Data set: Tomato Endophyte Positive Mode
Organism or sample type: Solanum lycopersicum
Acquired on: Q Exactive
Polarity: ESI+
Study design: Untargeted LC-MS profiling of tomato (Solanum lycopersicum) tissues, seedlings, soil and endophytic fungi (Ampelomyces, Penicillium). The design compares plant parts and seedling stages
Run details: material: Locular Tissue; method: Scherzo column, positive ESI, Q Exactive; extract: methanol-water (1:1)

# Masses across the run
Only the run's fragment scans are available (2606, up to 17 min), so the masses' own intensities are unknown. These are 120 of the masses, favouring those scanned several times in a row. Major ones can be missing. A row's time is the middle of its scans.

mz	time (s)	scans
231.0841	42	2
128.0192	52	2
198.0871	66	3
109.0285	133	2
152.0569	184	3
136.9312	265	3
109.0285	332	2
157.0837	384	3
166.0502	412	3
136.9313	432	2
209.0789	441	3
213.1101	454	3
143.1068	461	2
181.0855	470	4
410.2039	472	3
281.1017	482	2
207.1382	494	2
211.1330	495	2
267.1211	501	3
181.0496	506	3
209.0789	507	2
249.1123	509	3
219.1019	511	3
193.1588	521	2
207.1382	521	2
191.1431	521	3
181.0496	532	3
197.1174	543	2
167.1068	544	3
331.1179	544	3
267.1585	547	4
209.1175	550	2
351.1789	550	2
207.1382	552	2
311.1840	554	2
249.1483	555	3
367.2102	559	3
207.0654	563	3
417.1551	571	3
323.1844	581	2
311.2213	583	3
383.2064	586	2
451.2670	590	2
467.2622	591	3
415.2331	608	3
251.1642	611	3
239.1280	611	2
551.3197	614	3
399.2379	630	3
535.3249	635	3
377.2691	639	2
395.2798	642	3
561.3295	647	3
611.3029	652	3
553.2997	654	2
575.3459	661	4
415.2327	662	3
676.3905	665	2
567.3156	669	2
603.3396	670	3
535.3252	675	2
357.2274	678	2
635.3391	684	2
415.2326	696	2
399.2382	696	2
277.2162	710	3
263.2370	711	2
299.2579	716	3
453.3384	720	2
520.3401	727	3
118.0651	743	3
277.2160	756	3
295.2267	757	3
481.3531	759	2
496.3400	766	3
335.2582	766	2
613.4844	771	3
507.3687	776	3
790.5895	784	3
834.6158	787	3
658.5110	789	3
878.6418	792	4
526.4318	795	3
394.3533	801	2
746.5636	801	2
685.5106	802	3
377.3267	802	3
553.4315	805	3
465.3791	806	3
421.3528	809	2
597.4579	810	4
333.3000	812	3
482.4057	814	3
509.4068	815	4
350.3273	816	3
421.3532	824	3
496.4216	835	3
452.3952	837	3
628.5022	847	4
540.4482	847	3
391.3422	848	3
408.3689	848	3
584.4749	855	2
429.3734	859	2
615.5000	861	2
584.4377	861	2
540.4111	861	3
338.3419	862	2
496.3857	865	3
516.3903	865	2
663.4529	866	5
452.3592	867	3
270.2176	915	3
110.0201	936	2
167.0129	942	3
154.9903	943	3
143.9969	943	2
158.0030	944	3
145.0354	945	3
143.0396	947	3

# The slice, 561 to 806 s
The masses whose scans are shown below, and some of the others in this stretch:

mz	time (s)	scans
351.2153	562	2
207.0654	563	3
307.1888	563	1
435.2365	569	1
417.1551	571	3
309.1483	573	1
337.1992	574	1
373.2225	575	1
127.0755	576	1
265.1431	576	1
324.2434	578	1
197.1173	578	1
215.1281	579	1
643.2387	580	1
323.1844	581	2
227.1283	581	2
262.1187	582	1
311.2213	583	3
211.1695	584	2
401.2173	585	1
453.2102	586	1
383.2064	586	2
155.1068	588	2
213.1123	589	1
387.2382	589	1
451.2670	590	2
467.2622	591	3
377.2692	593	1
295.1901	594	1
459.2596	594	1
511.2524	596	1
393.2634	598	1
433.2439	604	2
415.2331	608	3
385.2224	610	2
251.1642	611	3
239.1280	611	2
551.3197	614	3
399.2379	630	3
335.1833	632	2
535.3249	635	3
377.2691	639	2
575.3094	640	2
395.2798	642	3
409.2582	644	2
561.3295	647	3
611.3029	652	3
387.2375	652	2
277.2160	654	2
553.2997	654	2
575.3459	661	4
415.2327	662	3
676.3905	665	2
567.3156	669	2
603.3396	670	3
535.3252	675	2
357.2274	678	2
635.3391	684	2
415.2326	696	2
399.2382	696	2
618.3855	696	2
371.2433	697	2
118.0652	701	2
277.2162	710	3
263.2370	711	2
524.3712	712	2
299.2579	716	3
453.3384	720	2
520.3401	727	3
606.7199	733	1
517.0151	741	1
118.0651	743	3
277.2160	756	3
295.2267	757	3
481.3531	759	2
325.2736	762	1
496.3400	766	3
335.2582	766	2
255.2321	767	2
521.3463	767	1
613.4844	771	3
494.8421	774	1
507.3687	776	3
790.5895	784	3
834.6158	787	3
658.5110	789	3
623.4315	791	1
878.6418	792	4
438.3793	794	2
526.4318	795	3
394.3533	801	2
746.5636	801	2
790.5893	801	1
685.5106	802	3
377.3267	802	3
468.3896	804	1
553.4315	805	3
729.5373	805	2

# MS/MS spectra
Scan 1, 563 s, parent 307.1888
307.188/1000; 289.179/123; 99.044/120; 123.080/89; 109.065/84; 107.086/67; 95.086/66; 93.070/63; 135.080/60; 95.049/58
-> Precursor loses H2O to 289.179. By mass alone: 135.080 C9H11O+, 123.080 C8H11O+, 109.065 C7H9O+, 107.086 C8H11+, 99.044 C5H7O2+, 95.086 C7H11+, 95.049 C6H7O+, 93.070 C7H9+. No formula scored well. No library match.

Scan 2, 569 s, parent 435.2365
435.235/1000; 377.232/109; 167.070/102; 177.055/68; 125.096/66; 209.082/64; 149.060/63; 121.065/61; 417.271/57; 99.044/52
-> Ion formula probably C22H36NaO7+. Confidence 0.56.
Peaks: 435.235 = precursor; 377.232 = C22H33O5+; 209.082 = C11H13O4+; 177.055 = C10H9O3+; 167.070 = C9H11O3+; 149.060 = C9H9O2+; 125.096 = C8H13O+; 121.065 = C8H9O+; 99.044 = C5H7O2+

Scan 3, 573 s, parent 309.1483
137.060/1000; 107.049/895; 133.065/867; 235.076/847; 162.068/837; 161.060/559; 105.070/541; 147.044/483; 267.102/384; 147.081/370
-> The ion is C20H21O3+. Confidence 0.98.
Peaks: 267.102 = C17H15O3+ (C3H6 lost); 235.076 = C16H11O2+ (C4H10O lost); 162.068 = C10H10O2+•; 161.060 = C10H9O2+ (C10H12O lost); 147.081 = C10H11O+ (C10H10O2 lost); 147.044 = C9H7O2+ (C11H14O lost); 137.060 = C8H9O2+ (C12H12O lost); 133.065 = C9H9O+ (C11H12O2 lost); 107.049 = C7H7O+; 105.070 = C8H9+

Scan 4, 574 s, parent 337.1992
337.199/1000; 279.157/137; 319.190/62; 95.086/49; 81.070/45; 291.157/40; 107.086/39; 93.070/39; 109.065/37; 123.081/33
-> Precursor loses H2O to 319.190, C2H6O to 291.157. By mass alone: 123.081 C8H11O+, 109.065 C7H9O+, 107.086 C8H11+, 95.086 C7H11+, 93.070 C7H9+, 81.070 C6H9+. Candidate ion formulas, none certain: C17H30NaO5+ 0.41. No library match.

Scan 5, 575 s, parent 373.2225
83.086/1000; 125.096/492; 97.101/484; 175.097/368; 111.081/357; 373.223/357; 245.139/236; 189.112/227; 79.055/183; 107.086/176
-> Ion formula probably C19H33O7+. Confidence 0.88.
Peaks: 373.223 = precursor; 245.139 = C12H21O5+ (C7H12O2 lost); 189.112 = C9H17O4+ (C10H16O3 lost); 175.097 = C8H15O4+ (C11H18O3 lost); 125.096 = C8H13O+; 111.081 = C7H11O+; 107.086 = C8H11+; 97.101 = C7H13+; 83.086 = C6H11+; 79.055 = C6H7+

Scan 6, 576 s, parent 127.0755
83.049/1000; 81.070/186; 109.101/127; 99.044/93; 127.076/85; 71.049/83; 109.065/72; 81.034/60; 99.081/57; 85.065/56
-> The ion is C7H11O2+. Confidence 1.00.
Peaks: 127.076 = precursor; 109.065 = C7H9O+ (H2O lost); 99.081 = C6H11O+ (CO lost); 99.044 = C5H7O2+ (C2H4 lost); 85.065 = C5H9O+ (C2H2O lost); 83.049 = C5H7O+ (C2H4O lost); 81.070 = C6H9+ (CH2O2 lost); 81.034 = C5H5O+ (C2H6O lost); 71.049 = C4H7O+ (C3H4O lost)

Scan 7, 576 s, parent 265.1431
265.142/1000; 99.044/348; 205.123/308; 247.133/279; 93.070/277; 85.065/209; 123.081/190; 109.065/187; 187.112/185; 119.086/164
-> The ion is C15H21O4+. A better scan would help confirm this. Confidence 0.94.
Peaks: 265.142 = precursor; 247.133 = C15H19O3+ (H2O lost); 205.123 = C13H17O2+ (C2H4O2 lost); 187.112 = C13H15O+ (C2H6O3 lost); 123.081 = C8H11O+ (C7H10O3 lost); 119.086 = C9H11+ (C6H10O4 lost); 109.065 = C7H9O+ (C8H12O3 lost); 99.044 = C5H7O2+ (C10H14O2 lost); 93.070 = C7H9+ (C8H12O4 lost); 85.065 = C5H9O+ (C10H12O3 lost)

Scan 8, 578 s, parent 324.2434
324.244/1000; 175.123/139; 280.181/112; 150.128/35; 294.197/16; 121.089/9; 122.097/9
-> The ion is C21H30N3+. Confidence 0.91. Likely class: Benzene and substituted derivatives.
Peaks: 324.244 = precursor; 294.197 = C19H24N3+ (C2H6 lost); 280.181 = C18H22N3+ (C3H8 lost); 175.123 = C11H15N2+ (C10H15N lost); 150.128 = C10H16N+ (C11H14N2 lost); 122.097 = C8H12N+

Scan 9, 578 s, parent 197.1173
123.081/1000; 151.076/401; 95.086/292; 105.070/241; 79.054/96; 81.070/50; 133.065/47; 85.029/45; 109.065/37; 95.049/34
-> The ion is C11H17O3+. Confidence 1.00.
Peaks: 151.076 = C9H11O2+ (C2H6O lost); 133.065 = C9H9O+; 123.081 = C8H11O+ (C3H6O2 lost); 105.070 = C8H9+ (C3H8O3 lost); 95.086 = C7H11+ (C4H6O3 lost); 85.029 = C4H5O2+ (C7H12O lost); 81.070 = C6H9+ (C5H8O3 lost); 79.054 = C6H7+ (C5H10O3 lost)

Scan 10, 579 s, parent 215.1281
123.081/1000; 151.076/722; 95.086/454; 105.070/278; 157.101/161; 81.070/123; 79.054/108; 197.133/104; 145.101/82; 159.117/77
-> The ion is C11H19O4+. Confidence 1.00.
Peaks: 151.076 = C9H11O2+; 123.081 = C8H11O+ (C3H8O3 lost); 105.070 = C8H9+; 95.086 = C7H11+ (C4H8O4 lost); 81.070 = C6H9+ (C5H10O4 lost); 79.054 = C6H7+ (C5H12O4 lost)

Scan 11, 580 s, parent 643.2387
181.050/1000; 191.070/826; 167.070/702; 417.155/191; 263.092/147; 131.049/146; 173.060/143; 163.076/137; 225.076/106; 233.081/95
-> Ion C33H39O13+, likely [M+H]+ of C33H38O13; structure open. Confidence 0.87. Likely class: Furanoid lignans.
Peaks: 417.155 = C22H25O8+; 263.092 = C14H15O5+; 233.081 = C13H13O4+; 225.076 = C11H13O5+; 191.070 = C11H11O3+; 181.050 = C9H9O4+; 173.060 = C11H9O2+; 167.070 = C9H11O3+; 163.076 = C10H11O2+; 131.049 = C9H7O+

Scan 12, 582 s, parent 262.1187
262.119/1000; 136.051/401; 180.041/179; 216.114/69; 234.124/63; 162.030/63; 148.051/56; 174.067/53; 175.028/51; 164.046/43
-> Ion C13H16N3O3+, likely [M+H]+ of C13H15N3O3; structure open. Confidence 0.96.
Peaks: 262.119 = precursor; 234.124 = C12H16N3O2+ (CO lost); 216.114 = C12H14N3O+ (CH2O2 lost); 180.041 = C7H6N3O3+ (C6H10 lost); 174.067 = C9H8N3O+ (C4H8O2 lost); 164.046 = C7H6N3O2+ (C6H10O lost); 162.030 = C7H4N3O2+ (C6H12O lost); 148.051 = C7H6N3O+ (C6H10O2 lost); 136.051 = C6H6N3O+ (C7H10O2 lost)

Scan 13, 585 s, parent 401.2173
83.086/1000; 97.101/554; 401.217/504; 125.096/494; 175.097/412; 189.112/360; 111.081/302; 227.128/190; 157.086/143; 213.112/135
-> Ion formula probably C20H33O8+. Confidence 0.70.
Peaks: 401.217 = precursor; 227.128 = C12H19O4+ (C8H14O4 lost); 213.112 = C11H17O4+ (C9H16O4 lost); 189.112 = C9H17O4+; 175.097 = C8H15O4+; 157.086 = C8H13O3+; 125.096 = C8H13O+; 111.081 = C7H11O+; 97.101 = C7H13+; 83.086 = C6H11+

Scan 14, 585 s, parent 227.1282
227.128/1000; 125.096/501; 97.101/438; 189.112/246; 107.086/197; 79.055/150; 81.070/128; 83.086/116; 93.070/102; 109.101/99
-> The ion is C12H19O4+. Confidence 1.00.
Peaks: 227.128 = precursor; 189.112 = C9H17O4+ (C3H2 lost); 125.096 = C8H13O+ (C4H6O3 lost); 109.101 = C8H13+ (C4H6O4 lost); 107.086 = C8H11+ (C4H8O4 lost); 97.101 = C7H13+ (C5H6O4 lost); 93.070 = C7H9+ (C5H10O4 lost); 83.086 = C6H11+ (C6H8O4 lost); 81.070 = C6H9+ (C6H10O4 lost); 79.055 = C6H7+ (C6H12O4 lost)

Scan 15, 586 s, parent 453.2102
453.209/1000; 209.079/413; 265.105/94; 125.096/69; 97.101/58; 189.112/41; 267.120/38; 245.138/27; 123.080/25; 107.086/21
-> Ion C21H34NaO9+, likely [M+Na]+ of C21H34O9; structure open. Confidence 0.89.
Peaks: 453.209 = precursor; 267.120 = C12H20NaO5+ (C9H14O4 lost); 265.105 = C12H18NaO5+ (C9H16O4 lost); 245.138 = C12H21O5+; 209.079 = C9H14NaO4+; 189.112 = C9H17O4+; 125.096 = C8H13O+; 123.080 = C8H11O+; 107.086 = C8H11+; 97.101 = C7H13+

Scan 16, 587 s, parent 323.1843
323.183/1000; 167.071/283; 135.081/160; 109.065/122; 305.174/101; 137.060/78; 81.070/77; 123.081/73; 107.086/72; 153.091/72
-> Precursor loses H2O to 305.174. Candidate ion formulas, none certain: C18H27O5+ 0.83. Under C18H27O5+: fragments: 167.071 C9H11O3+, 153.091 C9H13O2+, 137.060 C8H9O2+, 135.081 C9H11O+, 123.081 C8H11O+, 109.065 C7H9O+, 107.086 C8H11+, 81.070 C6H9+. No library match. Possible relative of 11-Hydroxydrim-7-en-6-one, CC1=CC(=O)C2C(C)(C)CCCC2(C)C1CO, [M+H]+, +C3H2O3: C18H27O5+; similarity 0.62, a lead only.

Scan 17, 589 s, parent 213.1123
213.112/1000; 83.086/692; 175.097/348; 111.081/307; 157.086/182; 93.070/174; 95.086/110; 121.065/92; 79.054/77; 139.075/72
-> The ion is C11H17O4+. Confidence 0.99.
Peaks: 213.112 = precursor; 175.097 = C8H15O4+ (C3H2 lost); 157.086 = C8H13O3+ (C3H4O lost); 139.075 = C8H11O2+ (C3H6O2 lost); 121.065 = C8H9O+ (C3H8O3 lost); 111.081 = C7H11O+ (C4H6O3 lost); 95.086 = C7H11+ (C4H6O4 lost); 93.070 = C7H9+ (C4H8O4 lost); 83.086 = C6H11+ (C5H6O4 lost); 79.054 = C6H7+ (C5H10O4 lost)

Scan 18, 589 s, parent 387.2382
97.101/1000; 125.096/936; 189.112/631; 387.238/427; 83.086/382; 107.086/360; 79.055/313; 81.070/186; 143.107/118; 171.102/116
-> The ion is C20H35O7+. Confidence 1.00.
Peaks: 387.238 = precursor; 189.112 = C9H17O4+ (C11H18O3 lost); 171.102 = C9H15O3+; 143.107 = C8H15O2+; 125.096 = C8H13O+; 107.086 = C8H11+; 97.101 = C7H13+; 83.086 = C6H11+; 81.070 = C6H9+; 79.055 = C6H7+

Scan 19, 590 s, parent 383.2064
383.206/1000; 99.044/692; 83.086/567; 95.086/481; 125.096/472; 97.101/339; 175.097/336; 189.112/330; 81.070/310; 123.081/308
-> Level 4: C20H31O7+.
Peaks: 383.206 = precursor; 189.112 = C9H17O4+ (C11H14O3 lost); 175.097 = C8H15O4+; 125.096 = C8H13O+; 123.081 = C8H11O+; 99.044 = C5H7O2+; 97.101 = C7H13+; 95.086 = C7H11+; 83.086 = C6H11+; 81.070 = C6H9+

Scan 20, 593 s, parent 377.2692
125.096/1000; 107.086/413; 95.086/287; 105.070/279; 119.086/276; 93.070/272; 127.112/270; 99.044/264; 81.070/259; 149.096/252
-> Ion formula probably C23H37O4+. Confidence 0.81.
Peaks: 149.096 = C10H13O+; 127.112 = C8H15O+; 125.096 = C8H13O+; 119.086 = C9H11+; 107.086 = C8H11+; 105.070 = C8H9+; 99.044 = C5H7O2+; 95.086 = C7H11+; 93.070 = C7H9+; 81.070 = C6H9+

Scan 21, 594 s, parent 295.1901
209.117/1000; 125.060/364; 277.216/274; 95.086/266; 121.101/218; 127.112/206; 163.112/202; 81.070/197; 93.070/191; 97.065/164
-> The ion is C17H27O4+. Confidence 0.98.
Peaks: 209.117 = C12H17O3+ (C5H10O lost); 163.112 = C11H15O+ (C6H12O3 lost); 127.112 = C8H15O+ (C9H12O3 lost); 125.060 = C7H9O2+ (C10H18O2 lost); 121.101 = C9H13+ (C8H14O4 lost); 97.065 = C6H9O+ (C11H18O3 lost); 95.086 = C7H11+; 93.070 = C7H9+; 81.070 = C6H9+

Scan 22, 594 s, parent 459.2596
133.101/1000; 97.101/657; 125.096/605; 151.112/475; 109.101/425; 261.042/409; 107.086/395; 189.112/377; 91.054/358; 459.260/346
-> Ion formula probably C23H39O9+. Confidence 0.83.
Peaks: 459.260 = precursor; 189.112 = C9H17O4+; 151.112 = C10H15O+; 133.101 = C10H13+; 125.096 = C8H13O+; 109.101 = C8H13+; 107.086 = C8H11+; 97.101 = C7H13+; 91.054 = C7H7+

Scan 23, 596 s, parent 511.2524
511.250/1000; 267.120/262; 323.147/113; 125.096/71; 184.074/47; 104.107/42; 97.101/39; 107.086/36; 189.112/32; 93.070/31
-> Ion formula probably C24H40NaO10+. Confidence 0.88.
Peaks: 511.250 = precursor; 323.147 = C15H24NaO6+ (C9H16O4 lost); 267.120 = C12H20NaO5+; 189.112 = C9H17O4+; 125.096 = C8H13O+; 107.086 = C8H11+; 97.101 = C7H13+; 93.070 = C7H9+

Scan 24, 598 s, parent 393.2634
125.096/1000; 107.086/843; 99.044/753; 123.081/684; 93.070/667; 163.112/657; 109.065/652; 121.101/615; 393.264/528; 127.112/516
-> Ion formula probably C23H37O5+. This ion alone may not settle the call. Confidence 0.73.
Peaks: 393.264 = precursor; 163.112 = C11H15O+; 127.112 = C8H15O+; 125.096 = C8H13O+; 123.081 = C8H11O+; 121.101 = C9H13+; 109.065 = C7H9O+; 107.086 = C8H11+; 99.044 = C5H7O2+; 93.070 = C7H9+

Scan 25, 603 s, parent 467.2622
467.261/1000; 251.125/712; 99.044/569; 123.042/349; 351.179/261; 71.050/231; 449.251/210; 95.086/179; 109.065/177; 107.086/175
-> Ion formula probably C23H40NaO8+. Confidence 0.59.
Peaks: 467.261 = precursor; 449.251 = C23H38NaO7+ (H2O lost); 351.179 = C17H28NaO6+ (C6H12O2 lost); 251.125 = C12H20NaO4+; 123.042 = C5H8NaO2+; 109.065 = C7H9O+; 107.086 = C8H11+; 99.044 = C5H7O2+; 95.086 = C7H11+; 71.050 = C4H7O+

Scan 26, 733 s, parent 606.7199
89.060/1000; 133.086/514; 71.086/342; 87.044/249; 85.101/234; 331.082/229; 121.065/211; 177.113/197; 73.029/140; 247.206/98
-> By mass alone: 133.086 C6H13O3+, 121.065 C8H9O+, 89.060 C4H9O2+, 87.044 C4H7O2+, 85.101 C6H13+, 73.029 C3H5O2+, 71.086 C5H11+. Often a marker: 133.086 (polyethylene glycol unit), 89.060 (polyethylene glycol unit); isomers are possible. No formula scored well. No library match.

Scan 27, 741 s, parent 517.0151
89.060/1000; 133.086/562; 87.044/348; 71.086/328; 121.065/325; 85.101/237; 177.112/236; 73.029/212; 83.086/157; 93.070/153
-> By mass alone: 133.086 C6H13O3+, 121.065 C8H9O+, 93.070 C7H9+, 89.060 C4H9O2+, 87.044 C4H7O2+, 85.101 C6H13+, 83.086 C6H11+, 73.029 C3H5O2+, 71.086 C5H11+. Often a marker: 133.086 (polyethylene glycol unit), 89.060 (polyethylene glycol unit); isomers are possible. No formula scored well. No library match.

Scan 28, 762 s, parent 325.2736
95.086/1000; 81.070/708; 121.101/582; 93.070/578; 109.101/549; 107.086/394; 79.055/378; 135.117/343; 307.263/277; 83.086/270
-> Ion C20H37O3+, likely [M+H]+ of C20H36O3; structure open. Confidence 0.94.
Peaks: 307.263 = C20H35O2+ (H2O lost); 135.117 = C10H15+ (C10H22O3 lost); 121.101 = C9H13+; 109.101 = C8H13+; 107.086 = C8H11+; 95.086 = C7H11+; 93.070 = C7H9+; 83.086 = C6H11+; 81.070 = C6H9+; 79.055 = C6H7+

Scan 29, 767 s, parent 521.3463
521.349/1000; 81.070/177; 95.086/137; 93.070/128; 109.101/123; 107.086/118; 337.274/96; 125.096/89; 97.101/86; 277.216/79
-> By mass alone: 125.096 C8H13O+, 109.101 C8H13+, 107.086 C8H11+, 97.101 C7H13+, 95.086 C7H11+, 93.070 C7H9+, 81.070 C6H9+. No formula scored well. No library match.

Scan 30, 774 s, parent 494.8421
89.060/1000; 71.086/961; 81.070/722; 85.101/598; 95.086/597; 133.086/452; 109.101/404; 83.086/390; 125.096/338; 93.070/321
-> By mass alone: 133.086 C6H13O3+, 125.096 C8H13O+, 109.101 C8H13+, 95.086 C7H11+, 93.070 C7H9+, 89.060 C4H9O2+, 85.101 C6H13+, 83.086 C6H11+, 81.070 C6H9+, 71.086 C5H11+. Often a marker: 133.086 (polyethylene glycol unit), 89.060 (polyethylene glycol unit); isomers are possible. No formula scored well. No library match.

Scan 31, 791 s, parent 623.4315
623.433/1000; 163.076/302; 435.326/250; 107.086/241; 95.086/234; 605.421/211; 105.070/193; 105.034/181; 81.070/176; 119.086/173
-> The ion is C39H59O6+. A better scan would help confirm this. Confidence 0.93.
Peaks: 623.433 = precursor; 605.421 = C39H57O5+ (H2O lost); 435.326 = C30H43O2+ (C9H16O4 lost); 163.076 = C10H11O2+; 119.086 = C9H11+; 107.086 = C8H11+; 105.070 = C8H9+; 105.034 = C7H5O+; 95.086 = C7H11+; 81.070 = C6H9+

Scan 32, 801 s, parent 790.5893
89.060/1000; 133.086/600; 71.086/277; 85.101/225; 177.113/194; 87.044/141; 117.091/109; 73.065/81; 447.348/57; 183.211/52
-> Ion C39H84NO14+, likely [M+NH4]+ of C39H80O14; structure open. Confidence 0.88.
Chance of each structure for C39H80O14 [M+NH4]+: CCCCCCCCCCCCCOCCOCCOCCOCCOCCOCCOCCOCCOCCOCCOCCOCCOCCO 0.26; CC(C)CCCCCCCCCCOCCOCCOCCOCCOCCOCCOCCOCCOCCOCCOCCOCCOCCO 0.05; something else 0.69
Peaks: 183.211 = C13H27+; 177.113 = C8H17O4+; 133.086 = C6H13O3+; 117.091 = C6H13O2+; 89.060 = C4H9O2+; 87.044 = C4H7O2+; 85.101 = C6H13+; 73.065 = C4H9O+; 71.086 = C5H11+

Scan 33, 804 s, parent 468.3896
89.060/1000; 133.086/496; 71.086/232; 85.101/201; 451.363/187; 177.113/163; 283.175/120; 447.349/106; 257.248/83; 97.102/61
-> [M+NH4]+ of C24H50O7; a weak lead is Hexaethylene glycol monododecyl ether, CCCCCCCCCCCCOCCOCCOCCOCCOCCOCCO or something close to it. Confidence 0.55.
Peaks: 451.363 = C24H51O7+ (NH3 lost); 283.175 = C12H27O7+ (C12H27N lost); 257.248 = C16H33O2+; 97.102 = C7H13+; 85.101 = C6H13+; 71.086 = C5H11+

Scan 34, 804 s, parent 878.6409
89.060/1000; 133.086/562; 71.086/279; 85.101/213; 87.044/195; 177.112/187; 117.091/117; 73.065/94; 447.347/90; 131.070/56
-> [M+NH4]+ of C43H88O16; a weak lead is CCCCCCCCCCCCCOCCOCCOCCOCCOCCOCCOCCOCCOCCOCCOCCOCCOCCOCCOCCO or something close to it. Confidence 0.51.
Chance of each structure for C43H88O16 [M+NH4]+: CCCCCCCCCCCCCOCCOCCOCCOCCOCCOCCOCCOCCOCCOCCOCCOCCOCCOCCOCCO 0.28; CC(C)CCCCCCCCCCOCCOCCOCCOCCOCCOCCOCCOCCOCCOCCOCCOCCOCCOCCOCCO 0.07; something else 0.65
Peaks: 447.347 = C28H47O4+; 177.112 = C8H17O4+; 133.086 = C6H13O3+; 131.070 = C6H11O3+; 117.091 = C6H13O2+; 89.060 = C4H9O2+; 87.044 = C4H7O2+; 85.101 = C6H13+; 73.065 = C4H9O+; 71.086 = C5H11+

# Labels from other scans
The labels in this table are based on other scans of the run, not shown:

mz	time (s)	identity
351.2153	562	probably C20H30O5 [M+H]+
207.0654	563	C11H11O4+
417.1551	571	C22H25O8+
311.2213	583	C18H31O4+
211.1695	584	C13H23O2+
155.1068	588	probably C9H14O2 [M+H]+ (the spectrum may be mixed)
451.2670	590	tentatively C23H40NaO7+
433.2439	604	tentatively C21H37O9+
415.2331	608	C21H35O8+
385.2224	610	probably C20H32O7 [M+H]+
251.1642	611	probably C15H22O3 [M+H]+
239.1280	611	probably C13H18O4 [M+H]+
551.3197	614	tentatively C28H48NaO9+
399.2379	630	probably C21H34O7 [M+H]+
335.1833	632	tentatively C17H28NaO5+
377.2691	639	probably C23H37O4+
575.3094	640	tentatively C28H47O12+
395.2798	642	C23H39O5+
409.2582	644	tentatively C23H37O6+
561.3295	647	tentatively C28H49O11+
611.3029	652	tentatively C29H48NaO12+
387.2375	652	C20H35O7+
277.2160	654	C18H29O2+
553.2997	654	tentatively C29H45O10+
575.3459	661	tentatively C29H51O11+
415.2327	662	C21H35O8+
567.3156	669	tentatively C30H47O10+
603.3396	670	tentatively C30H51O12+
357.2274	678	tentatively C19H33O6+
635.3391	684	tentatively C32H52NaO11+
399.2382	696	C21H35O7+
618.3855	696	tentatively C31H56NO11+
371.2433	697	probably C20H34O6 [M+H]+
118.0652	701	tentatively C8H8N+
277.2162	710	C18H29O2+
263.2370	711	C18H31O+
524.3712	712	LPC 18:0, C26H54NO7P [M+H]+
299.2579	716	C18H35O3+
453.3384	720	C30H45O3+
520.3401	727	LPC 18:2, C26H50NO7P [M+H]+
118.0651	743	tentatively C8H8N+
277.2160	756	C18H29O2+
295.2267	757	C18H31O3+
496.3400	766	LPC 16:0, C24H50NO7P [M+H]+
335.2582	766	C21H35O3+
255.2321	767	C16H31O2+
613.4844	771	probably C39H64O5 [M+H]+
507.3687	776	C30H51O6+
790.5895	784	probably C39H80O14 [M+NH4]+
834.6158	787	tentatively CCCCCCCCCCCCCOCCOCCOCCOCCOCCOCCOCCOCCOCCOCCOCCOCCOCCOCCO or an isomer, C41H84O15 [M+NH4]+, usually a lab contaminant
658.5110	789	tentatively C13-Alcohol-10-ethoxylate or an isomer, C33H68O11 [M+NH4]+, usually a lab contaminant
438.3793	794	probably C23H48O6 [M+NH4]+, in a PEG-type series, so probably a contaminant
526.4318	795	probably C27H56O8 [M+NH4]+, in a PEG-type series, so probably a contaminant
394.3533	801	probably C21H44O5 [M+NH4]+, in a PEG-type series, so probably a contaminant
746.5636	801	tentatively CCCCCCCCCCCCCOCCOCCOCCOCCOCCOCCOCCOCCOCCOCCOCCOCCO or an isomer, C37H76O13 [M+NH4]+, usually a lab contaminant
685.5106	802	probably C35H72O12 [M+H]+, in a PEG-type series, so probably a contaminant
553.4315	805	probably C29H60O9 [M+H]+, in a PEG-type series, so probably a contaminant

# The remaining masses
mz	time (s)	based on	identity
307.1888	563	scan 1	unknown
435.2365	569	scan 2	tentatively C22H36NaO7+
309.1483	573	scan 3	C20H21O3+
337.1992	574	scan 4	unknown
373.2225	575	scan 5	tentatively C19H33O7+
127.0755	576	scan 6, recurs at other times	C7H11O2+ (perhaps background, or a peak's tail)
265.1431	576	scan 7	probably C15H21O4+
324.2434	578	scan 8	C21H30N3+
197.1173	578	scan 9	C11H17O3+
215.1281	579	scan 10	C11H19O4+
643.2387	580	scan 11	probably C33H38O13 [M+H]+
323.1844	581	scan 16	unknown
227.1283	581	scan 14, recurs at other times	C12H19O4+ (perhaps background, or a peak's tail)
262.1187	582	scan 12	probably C13H15N3O3 [M+H]+
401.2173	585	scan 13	tentatively C20H33O8+
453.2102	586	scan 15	probably C21H34O9 [M+Na]+
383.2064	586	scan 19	C20H31O7+
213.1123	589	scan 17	C11H17O4+
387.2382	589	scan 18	C20H35O7+
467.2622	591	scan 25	tentatively C23H40NaO8+
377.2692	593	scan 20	tentatively C23H37O4+
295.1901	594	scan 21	C17H27O4+
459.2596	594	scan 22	tentatively C23H39O9+
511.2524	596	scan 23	tentatively C24H40NaO10+
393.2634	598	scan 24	tentatively C23H37O5+
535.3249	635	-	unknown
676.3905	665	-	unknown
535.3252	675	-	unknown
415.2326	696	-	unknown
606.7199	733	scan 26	unknown
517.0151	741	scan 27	unknown
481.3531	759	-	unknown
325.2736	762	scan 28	probably C20H36O3 [M+H]+
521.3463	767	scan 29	unknown
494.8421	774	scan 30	unknown
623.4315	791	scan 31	probably C39H59O6+
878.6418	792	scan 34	tentatively CCCCCCCCCCCCCOCCOCCOCCOCCOCCOCCOCCOCCOCCOCCOCCOCCOCCOCCOCCO or an isomer, C43H88O16 [M+NH4]+, usually a lab contaminant
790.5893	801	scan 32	probably C39H80O14 [M+NH4]+
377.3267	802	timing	probably [M+H]+ of the molecule that gives 394.3533 (C21H44O5), in a PEG-type series, so probably a contaminant
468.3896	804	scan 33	tentatively Hexaethylene glycol monododecyl ether or an isomer, C24H50O7 [M+NH4]+, usually a lab contaminant
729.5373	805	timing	probably [M+H]+ of the molecule that gives 746.5636 (C37H76O13), usually a lab contaminant

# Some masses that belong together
- At 801 s, 2 masses probably come from one molecule, C21H44O5, in a PEG-type series, so probably a contaminant: 394.3533 [M+NH4]+ and 377.3267 [M+H]+.
- At 801 s, 2 masses probably come from one molecule, tentatively CCCCCCCCCCCCCOCCOCCOCCOCCOCCOCCOCCOCCOCCOCCOCCOCCO or an isomer (C37H76O13), usually a lab contaminant: 746.5636 [M+NH4]+ and 729.5373 [M+H]+.